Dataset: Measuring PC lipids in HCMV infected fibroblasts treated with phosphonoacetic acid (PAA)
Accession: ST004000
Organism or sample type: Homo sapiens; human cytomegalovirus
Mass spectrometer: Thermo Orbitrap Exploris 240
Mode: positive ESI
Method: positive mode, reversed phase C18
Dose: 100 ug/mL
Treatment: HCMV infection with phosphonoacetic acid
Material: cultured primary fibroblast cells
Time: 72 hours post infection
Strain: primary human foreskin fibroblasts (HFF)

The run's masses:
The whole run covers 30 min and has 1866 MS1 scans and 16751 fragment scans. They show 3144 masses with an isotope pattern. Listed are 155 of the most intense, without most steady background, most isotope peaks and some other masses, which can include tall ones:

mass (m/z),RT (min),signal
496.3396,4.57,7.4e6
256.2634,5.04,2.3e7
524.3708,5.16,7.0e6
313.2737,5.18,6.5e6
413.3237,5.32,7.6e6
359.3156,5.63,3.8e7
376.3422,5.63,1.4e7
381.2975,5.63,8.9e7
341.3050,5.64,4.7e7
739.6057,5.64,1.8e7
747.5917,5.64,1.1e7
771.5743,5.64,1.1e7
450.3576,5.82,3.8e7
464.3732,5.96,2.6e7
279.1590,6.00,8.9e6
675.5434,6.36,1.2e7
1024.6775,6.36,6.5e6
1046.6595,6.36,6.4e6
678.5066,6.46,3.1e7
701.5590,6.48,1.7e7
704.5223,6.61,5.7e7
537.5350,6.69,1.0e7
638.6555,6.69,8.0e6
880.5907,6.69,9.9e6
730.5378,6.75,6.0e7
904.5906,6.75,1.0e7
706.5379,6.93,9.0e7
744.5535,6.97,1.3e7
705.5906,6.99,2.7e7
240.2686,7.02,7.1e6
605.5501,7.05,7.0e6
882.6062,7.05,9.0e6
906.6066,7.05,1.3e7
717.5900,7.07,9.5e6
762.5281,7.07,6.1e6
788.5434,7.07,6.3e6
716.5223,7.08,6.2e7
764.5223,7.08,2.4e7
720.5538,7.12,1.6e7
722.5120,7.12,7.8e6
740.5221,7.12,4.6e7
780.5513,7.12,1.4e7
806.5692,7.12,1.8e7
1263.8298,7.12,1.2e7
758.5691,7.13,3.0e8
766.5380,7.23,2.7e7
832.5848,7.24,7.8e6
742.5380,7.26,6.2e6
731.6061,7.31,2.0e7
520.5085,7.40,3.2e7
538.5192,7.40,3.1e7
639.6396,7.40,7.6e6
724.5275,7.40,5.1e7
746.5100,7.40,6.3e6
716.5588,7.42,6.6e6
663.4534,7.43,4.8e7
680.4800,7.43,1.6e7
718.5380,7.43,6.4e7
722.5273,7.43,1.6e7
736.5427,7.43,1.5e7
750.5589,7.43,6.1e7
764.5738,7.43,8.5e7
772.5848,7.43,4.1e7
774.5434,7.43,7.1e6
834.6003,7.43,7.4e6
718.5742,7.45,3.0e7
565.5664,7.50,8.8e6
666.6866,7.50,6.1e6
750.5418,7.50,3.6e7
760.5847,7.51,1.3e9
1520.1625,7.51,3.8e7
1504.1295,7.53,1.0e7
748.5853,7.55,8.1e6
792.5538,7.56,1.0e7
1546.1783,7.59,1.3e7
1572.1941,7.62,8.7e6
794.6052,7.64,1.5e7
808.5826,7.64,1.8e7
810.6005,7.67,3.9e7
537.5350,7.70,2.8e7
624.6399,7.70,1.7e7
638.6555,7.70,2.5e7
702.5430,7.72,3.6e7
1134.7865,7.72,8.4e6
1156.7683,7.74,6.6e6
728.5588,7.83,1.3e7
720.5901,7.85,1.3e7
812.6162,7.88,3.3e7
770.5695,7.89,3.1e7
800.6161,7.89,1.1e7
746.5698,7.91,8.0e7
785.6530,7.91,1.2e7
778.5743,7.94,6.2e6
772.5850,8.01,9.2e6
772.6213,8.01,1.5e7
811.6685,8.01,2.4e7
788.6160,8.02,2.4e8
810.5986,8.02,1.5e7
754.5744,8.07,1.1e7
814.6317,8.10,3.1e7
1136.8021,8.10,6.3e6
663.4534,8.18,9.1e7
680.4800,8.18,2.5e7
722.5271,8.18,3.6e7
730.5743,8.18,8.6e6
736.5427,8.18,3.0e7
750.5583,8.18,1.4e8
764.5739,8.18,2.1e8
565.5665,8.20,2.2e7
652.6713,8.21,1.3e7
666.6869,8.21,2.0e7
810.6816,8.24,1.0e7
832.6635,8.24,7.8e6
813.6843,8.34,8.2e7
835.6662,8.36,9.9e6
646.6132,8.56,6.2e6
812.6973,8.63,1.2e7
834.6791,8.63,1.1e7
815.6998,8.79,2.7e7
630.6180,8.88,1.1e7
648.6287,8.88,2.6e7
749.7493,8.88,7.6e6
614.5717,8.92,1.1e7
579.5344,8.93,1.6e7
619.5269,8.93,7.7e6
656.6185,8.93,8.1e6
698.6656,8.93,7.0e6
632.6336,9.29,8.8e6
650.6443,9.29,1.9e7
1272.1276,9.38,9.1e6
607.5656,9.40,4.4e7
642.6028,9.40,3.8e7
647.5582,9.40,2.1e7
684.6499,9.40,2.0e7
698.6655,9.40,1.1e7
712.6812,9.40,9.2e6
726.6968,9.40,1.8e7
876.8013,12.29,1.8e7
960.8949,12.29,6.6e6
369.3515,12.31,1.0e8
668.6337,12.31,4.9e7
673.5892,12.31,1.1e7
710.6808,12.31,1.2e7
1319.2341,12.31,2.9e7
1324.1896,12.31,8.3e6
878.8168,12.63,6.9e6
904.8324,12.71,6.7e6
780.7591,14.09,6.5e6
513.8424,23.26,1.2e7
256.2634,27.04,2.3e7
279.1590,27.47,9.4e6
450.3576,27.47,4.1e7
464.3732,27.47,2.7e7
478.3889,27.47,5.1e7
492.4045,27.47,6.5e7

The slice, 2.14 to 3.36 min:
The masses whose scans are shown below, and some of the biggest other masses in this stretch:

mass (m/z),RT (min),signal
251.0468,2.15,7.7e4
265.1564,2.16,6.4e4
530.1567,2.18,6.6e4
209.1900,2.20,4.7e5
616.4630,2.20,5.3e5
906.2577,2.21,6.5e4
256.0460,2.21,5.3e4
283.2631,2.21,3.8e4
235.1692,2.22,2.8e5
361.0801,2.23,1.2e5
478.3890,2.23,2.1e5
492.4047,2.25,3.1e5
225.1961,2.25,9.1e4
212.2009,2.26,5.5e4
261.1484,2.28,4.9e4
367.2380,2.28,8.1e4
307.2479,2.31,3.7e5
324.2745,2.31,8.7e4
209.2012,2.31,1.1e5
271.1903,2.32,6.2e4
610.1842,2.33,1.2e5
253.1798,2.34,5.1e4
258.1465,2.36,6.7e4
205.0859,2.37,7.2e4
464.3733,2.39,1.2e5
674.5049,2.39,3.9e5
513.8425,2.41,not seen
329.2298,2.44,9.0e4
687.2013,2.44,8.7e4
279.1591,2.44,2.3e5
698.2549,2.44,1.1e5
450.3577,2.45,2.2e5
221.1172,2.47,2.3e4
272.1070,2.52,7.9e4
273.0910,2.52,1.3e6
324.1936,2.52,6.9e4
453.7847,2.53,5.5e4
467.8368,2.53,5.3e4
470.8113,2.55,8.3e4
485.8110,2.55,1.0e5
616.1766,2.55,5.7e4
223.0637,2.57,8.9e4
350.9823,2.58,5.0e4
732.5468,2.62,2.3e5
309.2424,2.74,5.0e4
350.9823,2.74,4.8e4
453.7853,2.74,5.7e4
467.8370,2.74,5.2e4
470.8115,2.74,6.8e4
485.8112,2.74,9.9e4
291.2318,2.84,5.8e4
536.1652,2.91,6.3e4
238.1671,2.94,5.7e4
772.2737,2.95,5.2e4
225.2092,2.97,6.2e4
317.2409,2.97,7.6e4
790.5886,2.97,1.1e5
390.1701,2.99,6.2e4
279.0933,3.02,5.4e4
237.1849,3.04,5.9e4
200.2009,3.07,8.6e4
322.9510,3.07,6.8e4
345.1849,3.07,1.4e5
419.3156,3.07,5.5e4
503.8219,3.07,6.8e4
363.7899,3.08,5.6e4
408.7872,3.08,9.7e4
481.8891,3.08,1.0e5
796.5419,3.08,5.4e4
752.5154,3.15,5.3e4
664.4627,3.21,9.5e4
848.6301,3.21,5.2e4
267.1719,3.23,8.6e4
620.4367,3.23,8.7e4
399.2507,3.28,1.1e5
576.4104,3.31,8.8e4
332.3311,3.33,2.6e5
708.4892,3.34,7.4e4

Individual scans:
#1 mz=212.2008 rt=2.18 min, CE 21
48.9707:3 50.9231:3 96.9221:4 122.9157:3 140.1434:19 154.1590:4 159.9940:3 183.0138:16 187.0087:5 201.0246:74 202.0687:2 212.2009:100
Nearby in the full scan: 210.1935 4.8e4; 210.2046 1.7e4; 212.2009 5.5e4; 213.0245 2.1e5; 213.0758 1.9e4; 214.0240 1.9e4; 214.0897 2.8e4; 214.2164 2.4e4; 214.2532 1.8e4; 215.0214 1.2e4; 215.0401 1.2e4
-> Best ion formula, uncertain: C13H26NO+.

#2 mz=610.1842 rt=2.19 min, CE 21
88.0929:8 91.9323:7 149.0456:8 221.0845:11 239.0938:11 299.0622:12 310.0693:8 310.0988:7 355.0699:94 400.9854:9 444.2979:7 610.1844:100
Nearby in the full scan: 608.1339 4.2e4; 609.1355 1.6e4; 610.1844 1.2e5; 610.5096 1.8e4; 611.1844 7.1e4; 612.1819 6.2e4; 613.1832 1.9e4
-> Reads as siloxane background ion. This scan alone may not settle the call. (p = 0.93)

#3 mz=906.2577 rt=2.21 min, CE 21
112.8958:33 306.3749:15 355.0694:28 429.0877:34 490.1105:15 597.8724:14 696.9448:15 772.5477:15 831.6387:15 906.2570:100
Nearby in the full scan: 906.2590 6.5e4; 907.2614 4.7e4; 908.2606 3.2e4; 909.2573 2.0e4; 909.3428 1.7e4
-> Reads as siloxane background ion. This scan alone may not settle the call. (p = 0.93)

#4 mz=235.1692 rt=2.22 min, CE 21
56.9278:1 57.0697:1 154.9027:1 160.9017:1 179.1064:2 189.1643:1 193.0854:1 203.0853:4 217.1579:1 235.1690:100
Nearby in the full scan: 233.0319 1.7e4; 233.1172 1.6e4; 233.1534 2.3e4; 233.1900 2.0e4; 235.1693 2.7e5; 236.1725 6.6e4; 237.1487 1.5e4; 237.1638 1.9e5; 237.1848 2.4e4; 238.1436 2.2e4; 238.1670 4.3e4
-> Best ion formula, uncertain: C15H23O2+.

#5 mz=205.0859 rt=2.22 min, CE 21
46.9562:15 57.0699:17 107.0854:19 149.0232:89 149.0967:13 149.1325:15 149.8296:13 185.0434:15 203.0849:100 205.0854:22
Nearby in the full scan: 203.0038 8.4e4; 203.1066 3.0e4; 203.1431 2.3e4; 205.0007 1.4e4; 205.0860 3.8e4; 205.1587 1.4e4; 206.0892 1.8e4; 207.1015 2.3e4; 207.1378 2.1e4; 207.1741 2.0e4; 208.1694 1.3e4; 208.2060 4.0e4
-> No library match. Formula: undetermined. Precursor loses C4H8 to 149.0232.

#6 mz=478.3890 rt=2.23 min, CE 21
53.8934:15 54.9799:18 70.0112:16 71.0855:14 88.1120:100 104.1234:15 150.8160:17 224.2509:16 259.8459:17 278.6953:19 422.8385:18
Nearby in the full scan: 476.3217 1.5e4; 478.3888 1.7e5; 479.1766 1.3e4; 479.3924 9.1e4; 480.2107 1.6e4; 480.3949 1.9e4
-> Best ion formula, uncertain: C29H52NO4+. Some main peaks are unassigned, so the spectrum may be mixed.

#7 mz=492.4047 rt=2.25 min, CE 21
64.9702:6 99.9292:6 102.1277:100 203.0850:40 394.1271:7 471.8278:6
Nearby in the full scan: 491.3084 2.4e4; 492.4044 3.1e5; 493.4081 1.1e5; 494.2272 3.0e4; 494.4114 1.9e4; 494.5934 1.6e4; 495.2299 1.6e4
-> Best ion formula, uncertain: C30H54NO4+. (p = 0.72).
Fragment ions: 102.1277 C6H16N+

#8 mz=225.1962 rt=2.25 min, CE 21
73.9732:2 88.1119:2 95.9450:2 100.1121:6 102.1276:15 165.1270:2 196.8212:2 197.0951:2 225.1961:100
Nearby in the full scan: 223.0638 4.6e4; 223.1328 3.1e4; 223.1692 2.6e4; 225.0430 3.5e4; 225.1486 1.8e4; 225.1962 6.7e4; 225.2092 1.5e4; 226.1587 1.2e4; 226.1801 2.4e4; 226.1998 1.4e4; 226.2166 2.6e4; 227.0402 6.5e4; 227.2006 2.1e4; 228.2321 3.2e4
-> Likely Dicyclohexylurea, O=C(NC1CCCCC1)NC1CCCCC1 (C13H24N2O, [M+H]+). (p = 0.88) Class: Organic carbonic acids and derivatives. The spectrum may be mixed.
Structure candidates for C13H24N2O [M+H]+, most likely first: Dicyclohexylurea, O=C(NC1CCCCC1)NC1CCCCC1 0.88 | something else 0.12
Fragment ions: 88.1119 C5H14N+ (C8H11NO lost) | 100.1121 C6H14N+ (*NC1CCCCC1) | 102.1276 C6H16N+ (C7H9NO lost) | 165.1270 C11H17O+ (C2H8N2 lost) | 225.1961 C13H25N2O+ (precursor)

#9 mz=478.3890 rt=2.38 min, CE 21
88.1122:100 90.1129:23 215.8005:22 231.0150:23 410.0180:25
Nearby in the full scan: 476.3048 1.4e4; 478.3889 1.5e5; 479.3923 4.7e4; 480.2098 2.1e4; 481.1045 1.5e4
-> Ion formula C29H52NO4+; adduct and structure open. (p = 0.95). Class: Steroids and steroid derivatives.
Fragment ions: 88.1122 C5H14N+

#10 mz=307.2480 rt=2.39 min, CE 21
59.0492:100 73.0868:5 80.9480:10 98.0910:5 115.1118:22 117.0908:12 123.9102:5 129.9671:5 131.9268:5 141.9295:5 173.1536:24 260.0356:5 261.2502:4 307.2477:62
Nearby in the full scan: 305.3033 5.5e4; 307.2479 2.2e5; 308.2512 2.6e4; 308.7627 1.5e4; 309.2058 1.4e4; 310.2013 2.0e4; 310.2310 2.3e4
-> C16H35O5+; most likely C16H34O5 as [M+H]+. No structure assigned. (p = 0.93). Class: Organooxygen compounds.
Structure candidates for C16H34O5 [M+H]+, most likely first: 3-[3-[3-(3-butoxypropoxy)propoxy]propoxy]propan-1-ol, CCCCOCCCOCCCOCCCOCCCO 0.34 | CCCCOCC(C)OCC(C)OCC(C)OCC(C)O 0.25 | 2-[2-[2-(2-butoxypropoxy)propoxy]propoxy]propan-1-ol, CCCCOC(C)COC(C)COC(C)COC(C)CO 0.06 | something else 0.35
Fragment ions: 59.0492 C3H7O+ | 115.1118 C7H15O+ (C9H20O4 lost) | 117.0908 C6H13O2+ (C10H22O3 lost) | 173.1536 C10H21O2+ (C6H14O3 lost) | 307.2477 C16H35O5+ (precursor)

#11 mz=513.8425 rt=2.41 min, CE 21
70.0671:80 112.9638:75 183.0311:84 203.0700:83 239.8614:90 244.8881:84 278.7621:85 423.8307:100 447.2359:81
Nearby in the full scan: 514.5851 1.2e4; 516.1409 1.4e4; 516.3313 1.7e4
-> Reads as inorganic or metal-containing ion. This scan alone may not settle the call. (p = 0.78)

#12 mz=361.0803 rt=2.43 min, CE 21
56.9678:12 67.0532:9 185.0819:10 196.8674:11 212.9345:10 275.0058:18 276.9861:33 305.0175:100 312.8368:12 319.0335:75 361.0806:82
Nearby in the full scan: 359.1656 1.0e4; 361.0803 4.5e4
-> Reads as metal adduct ion. (p = 0.75)

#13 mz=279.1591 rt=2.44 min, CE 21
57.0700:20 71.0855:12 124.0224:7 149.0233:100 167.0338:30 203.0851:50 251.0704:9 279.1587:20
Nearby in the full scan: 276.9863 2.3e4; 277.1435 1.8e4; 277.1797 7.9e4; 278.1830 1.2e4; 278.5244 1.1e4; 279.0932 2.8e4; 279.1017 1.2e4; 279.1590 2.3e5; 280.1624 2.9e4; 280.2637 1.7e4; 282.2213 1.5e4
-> [M+H]+ of C16H22O4; best candidate, uncertain: MEHP, CCCCC(CC)COC(=O)c1ccccc1C(=O)O. (p = 0.64). Class: Benzene and substituted derivatives.
Structure candidates for C16H22O4 [M+H]+, most likely first: MEHP, CCCCC(CC)COC(=O)c1ccccc1C(=O)O 0.64 | Octyl hydrogen phthalate, CCCCCCCCOC(=O)c1ccccc1C(=O)O 0.04 | something else 0.32
Fragment ions: 57.0700 C4H9+ | 71.0855 C5H11+ | 149.0233 C8H5O3+ (C8H18O lost) | 167.0338 C8H7O4+ (C8H16 lost) | 279.1587 C16H23O4+ (precursor)

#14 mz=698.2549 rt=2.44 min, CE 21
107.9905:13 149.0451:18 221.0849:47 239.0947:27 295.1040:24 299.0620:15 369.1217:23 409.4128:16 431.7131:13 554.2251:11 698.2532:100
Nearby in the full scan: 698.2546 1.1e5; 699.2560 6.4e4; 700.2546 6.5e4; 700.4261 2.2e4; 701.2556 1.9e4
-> Reads as siloxane background ion. This scan alone may not settle the call. (p = 0.93)

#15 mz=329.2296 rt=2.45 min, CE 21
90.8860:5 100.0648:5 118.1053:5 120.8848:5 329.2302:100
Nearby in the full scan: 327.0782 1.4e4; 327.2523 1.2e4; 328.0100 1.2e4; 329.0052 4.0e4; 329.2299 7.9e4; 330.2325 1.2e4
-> Ion formula C16H34NaO5+; adduct and structure open. This ion alone may not settle the call.

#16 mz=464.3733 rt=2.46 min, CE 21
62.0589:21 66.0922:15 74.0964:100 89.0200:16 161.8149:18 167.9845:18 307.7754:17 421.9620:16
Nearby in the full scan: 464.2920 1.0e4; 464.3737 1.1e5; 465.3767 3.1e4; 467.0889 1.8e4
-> Best ion formula, uncertain: C28H50NO4+.

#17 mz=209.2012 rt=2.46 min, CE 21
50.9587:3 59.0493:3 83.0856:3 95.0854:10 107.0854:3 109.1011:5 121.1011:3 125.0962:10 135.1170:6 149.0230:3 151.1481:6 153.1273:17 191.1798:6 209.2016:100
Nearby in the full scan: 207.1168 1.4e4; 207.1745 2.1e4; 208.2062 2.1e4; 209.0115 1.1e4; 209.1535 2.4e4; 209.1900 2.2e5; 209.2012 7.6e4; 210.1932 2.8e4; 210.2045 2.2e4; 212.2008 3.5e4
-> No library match. Formula: undetermined. The spectrum may be mixed.

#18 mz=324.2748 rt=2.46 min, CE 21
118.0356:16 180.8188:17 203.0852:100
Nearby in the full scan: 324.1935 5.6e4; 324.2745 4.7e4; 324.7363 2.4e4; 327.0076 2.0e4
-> Best ion formula, uncertain: C16H38NO5+. This ion alone may not settle the call. Some main peaks are unassigned, so the spectrum may be mixed. The spectrum may be mixed.

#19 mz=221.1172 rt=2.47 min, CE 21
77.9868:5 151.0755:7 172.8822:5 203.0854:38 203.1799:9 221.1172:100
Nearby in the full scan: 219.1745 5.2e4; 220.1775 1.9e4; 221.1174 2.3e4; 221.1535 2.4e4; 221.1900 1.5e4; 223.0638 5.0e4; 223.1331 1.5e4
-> Best ion formula, uncertain: C13H17O3+. This scan alone may not settle the call. The spectrum may be mixed.

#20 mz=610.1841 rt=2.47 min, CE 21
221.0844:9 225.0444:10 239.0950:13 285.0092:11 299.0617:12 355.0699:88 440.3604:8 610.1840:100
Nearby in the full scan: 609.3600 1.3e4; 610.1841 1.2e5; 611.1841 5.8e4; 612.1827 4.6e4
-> Reads as siloxane background ion. (p = 0.95)

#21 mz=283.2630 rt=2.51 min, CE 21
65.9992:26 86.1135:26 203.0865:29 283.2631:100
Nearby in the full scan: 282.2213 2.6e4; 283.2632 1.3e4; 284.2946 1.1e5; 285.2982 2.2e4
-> Best ion formula, uncertain: C18H35O2+.

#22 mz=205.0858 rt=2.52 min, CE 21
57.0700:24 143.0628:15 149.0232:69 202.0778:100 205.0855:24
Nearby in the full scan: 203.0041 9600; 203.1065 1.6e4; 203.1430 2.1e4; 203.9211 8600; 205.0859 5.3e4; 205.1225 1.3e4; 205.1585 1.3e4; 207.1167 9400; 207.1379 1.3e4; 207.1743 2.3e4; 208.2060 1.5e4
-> Best ion formula, uncertain: C12H13O3+.

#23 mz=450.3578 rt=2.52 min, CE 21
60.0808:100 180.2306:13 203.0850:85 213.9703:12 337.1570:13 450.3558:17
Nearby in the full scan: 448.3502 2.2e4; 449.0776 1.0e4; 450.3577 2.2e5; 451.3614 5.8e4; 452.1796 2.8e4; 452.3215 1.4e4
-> Best ion formula, uncertain: C27H48NO4+. This scan alone may not settle the call.

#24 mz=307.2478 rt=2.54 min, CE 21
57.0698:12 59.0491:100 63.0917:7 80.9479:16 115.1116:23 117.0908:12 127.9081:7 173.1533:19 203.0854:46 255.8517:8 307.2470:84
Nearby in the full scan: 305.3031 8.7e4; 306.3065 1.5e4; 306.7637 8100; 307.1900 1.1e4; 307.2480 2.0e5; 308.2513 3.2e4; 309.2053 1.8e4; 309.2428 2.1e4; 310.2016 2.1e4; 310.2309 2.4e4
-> C16H35O5+; most likely C16H34O5 as [M+H]+. No structure assigned. (p = 0.95). Class: Organooxygen compounds.
Fragment ions: 57.0698 C4H9+ | 59.0491 C3H7O+ | 115.1116 C7H15O+ (C9H20O4 lost) | 117.0908 C6H13O2+ (C10H22O3 lost) | 173.1533 C10H21O2+ (C6H14O3 lost) | 307.2470 C16H35O5+ (precursor)

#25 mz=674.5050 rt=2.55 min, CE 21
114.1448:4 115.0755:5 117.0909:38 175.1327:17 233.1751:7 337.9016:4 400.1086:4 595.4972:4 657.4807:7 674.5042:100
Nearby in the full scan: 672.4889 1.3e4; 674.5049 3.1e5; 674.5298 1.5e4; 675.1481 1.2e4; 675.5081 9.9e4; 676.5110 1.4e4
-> [M+NH4]+ of C33H68O12; best candidate, uncertain: PPG (11), CC(O)COC(C)COC(C)COC(C)COC(C)COC(C)COC(C)COC(C)COC(C)COC(C)COC(C)CO. (p = 0.68). Class: Organooxygen compounds.
Structure candidates for C33H68O12 [M+NH4]+, most likely first: PPG (11), CC(O)COC(C)COC(C)COC(C)COC(C)COC(C)COC(C)COC(C)COC(C)COC(C)COC(C)CO 0.68 | something else 0.32
Fragment ions: 115.0755 C6H11O2+ | 117.0909 C6H13O2+ | 175.1327 C9H19O3+ | 233.1751 C12H25O4+ | 674.5042 C33H72NO12+ (precursor)

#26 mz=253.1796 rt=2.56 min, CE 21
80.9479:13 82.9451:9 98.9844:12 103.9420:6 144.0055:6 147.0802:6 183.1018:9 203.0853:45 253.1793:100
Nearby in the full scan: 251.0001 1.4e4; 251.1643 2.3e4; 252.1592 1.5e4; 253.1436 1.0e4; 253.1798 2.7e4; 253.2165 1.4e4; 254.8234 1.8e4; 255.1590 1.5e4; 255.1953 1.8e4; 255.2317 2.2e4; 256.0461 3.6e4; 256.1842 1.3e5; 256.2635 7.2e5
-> Best ion formula, uncertain: C15H25O3+. This ion alone may not settle the call.

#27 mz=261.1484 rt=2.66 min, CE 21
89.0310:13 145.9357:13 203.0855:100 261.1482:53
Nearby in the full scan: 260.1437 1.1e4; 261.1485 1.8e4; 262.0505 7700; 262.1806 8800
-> Ion formula C16H21O3+; adduct and structure open. This ion alone may not settle the call.

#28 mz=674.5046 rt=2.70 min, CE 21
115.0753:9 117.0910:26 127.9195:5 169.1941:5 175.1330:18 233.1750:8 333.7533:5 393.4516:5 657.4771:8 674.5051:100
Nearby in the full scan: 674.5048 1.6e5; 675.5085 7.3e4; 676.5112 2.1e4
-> [M+NH4]+ of C33H68O12; best candidate, uncertain: PPG (11), CC(O)COC(C)COC(C)COC(C)COC(C)COC(C)COC(C)COC(C)COC(C)COC(C)COC(C)CO. (p = 0.67). Class: Organooxygen compounds.
Structure candidates for C33H68O12 [M+NH4]+, most likely first: PPG (11), CC(O)COC(C)COC(C)COC(C)COC(C)COC(C)COC(C)COC(C)COC(C)COC(C)COC(C)CO 0.67 | something else 0.33
Fragment ions: 115.0753 C6H11O2+ | 117.0910 C6H13O2+ | 169.1941 C12H25+ | 175.1330 C9H19O3+ | 233.1750 C12H25O4+ | 657.4771 C33H69O12+ (NH3 lost) | 674.5051 C33H72NO12+ (precursor)

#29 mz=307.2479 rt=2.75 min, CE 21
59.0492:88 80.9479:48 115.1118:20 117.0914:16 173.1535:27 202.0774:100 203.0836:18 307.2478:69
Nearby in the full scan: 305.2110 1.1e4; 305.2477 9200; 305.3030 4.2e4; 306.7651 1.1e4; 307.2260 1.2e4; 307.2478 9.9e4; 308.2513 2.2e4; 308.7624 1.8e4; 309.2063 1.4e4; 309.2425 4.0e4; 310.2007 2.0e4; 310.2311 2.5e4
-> C16H35O5+; most likely C16H34O5 as [M+H]+. No structure assigned.

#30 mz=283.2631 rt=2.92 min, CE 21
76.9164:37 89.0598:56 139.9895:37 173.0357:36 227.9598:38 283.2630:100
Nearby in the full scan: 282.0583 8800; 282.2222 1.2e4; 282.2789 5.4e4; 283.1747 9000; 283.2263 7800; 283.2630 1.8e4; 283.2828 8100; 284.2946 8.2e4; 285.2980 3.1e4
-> Ion formula C18H35O2+; adduct and structure open. This ion alone may not settle the call. The spectrum may be mixed.

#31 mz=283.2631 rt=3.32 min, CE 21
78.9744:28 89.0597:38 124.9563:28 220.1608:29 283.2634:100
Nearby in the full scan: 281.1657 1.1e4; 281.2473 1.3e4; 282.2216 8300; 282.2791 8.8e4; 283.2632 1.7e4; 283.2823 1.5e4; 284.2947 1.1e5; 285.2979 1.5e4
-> Best ion formula, uncertain: C18H35O2+. This ion alone may not settle the call.

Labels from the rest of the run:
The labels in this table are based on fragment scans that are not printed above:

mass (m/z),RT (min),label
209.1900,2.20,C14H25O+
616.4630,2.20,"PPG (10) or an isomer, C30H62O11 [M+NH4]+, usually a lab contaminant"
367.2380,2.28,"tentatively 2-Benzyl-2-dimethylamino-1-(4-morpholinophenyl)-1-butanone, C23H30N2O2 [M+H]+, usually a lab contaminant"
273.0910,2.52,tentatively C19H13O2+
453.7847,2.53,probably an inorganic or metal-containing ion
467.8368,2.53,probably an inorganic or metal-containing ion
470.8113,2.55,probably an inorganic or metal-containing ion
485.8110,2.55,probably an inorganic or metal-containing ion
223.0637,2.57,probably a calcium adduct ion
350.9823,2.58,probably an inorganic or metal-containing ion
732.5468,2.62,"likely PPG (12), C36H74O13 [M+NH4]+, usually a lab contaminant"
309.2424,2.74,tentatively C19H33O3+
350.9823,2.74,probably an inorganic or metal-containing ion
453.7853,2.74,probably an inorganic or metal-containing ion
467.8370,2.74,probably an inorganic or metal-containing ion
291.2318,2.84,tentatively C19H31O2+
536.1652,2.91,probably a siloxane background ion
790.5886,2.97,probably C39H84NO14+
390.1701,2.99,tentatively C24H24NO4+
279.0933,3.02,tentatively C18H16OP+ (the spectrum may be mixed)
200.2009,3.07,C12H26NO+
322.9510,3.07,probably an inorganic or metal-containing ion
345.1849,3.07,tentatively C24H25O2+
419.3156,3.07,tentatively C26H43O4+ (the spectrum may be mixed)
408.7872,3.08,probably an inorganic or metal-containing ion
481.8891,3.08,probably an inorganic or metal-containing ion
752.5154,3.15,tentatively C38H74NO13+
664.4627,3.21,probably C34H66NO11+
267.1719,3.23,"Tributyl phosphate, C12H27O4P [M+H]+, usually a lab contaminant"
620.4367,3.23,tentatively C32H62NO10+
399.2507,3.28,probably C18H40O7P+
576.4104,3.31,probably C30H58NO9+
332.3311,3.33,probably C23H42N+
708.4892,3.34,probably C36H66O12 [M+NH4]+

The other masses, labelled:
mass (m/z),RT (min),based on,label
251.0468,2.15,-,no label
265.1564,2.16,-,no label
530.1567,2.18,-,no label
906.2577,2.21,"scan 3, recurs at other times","probably a siloxane background ion (perhaps background, or a peak's tail)"
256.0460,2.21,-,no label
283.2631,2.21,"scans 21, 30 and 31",tentatively C18H35O2+
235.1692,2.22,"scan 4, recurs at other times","tentatively C15H23O2+ (perhaps background, or a peak's tail)"
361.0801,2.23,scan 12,probably a metal adduct ion
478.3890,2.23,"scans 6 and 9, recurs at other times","tentatively C29H52NO4+ (the spectrum may be mixed) (perhaps background, or a peak's tail)"
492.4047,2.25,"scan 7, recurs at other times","tentatively C30H54NO4+ (perhaps background, or a peak's tail)"
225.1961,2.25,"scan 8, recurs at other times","likely Dicyclohexylurea, C13H24N2O [M+H]+ (the spectrum may be mixed), usually a lab contaminant (perhaps background, or a peak's tail)"
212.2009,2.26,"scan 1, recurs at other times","tentatively C13H26NO+ (perhaps background, or a peak's tail)"
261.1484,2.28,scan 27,probably C16H21O3+
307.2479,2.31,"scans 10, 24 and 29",probably C16H34O5 [M+H]+
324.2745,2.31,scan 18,tentatively C16H38NO5+ (the spectrum may be mixed)
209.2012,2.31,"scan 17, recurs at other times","no label (perhaps background, or a peak's tail)"
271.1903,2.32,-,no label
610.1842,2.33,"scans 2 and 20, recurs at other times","probably a siloxane background ion (perhaps background, or a peak's tail)"
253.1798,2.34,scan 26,tentatively C15H25O3+
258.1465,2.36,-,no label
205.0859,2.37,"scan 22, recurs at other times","tentatively C12H13O3+ (perhaps background, or a peak's tail)"
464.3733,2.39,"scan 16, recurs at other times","tentatively C28H50NO4+ (perhaps background, or a peak's tail)"
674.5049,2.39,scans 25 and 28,"tentatively PPG (11), C33H68O12 [M+NH4]+, usually a lab contaminant"
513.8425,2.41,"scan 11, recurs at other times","probably an inorganic or metal-containing ion (not in the survey scan, so doubtful) (perhaps background, or a peak's tail)"
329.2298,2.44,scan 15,probably C16H34NaO5+
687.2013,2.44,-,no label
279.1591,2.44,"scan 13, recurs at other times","tentatively MEHP, C16H22O4 [M+H]+, usually a lab contaminant (perhaps background, or a peak's tail)"
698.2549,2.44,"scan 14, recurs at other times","probably a siloxane background ion (perhaps background, or a peak's tail)"
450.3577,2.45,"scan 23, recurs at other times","tentatively C27H48NO4+ (perhaps background, or a peak's tail)"
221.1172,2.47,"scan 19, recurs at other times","tentatively C13H17O3+ (the spectrum may be mixed) (perhaps background, or a peak's tail)"
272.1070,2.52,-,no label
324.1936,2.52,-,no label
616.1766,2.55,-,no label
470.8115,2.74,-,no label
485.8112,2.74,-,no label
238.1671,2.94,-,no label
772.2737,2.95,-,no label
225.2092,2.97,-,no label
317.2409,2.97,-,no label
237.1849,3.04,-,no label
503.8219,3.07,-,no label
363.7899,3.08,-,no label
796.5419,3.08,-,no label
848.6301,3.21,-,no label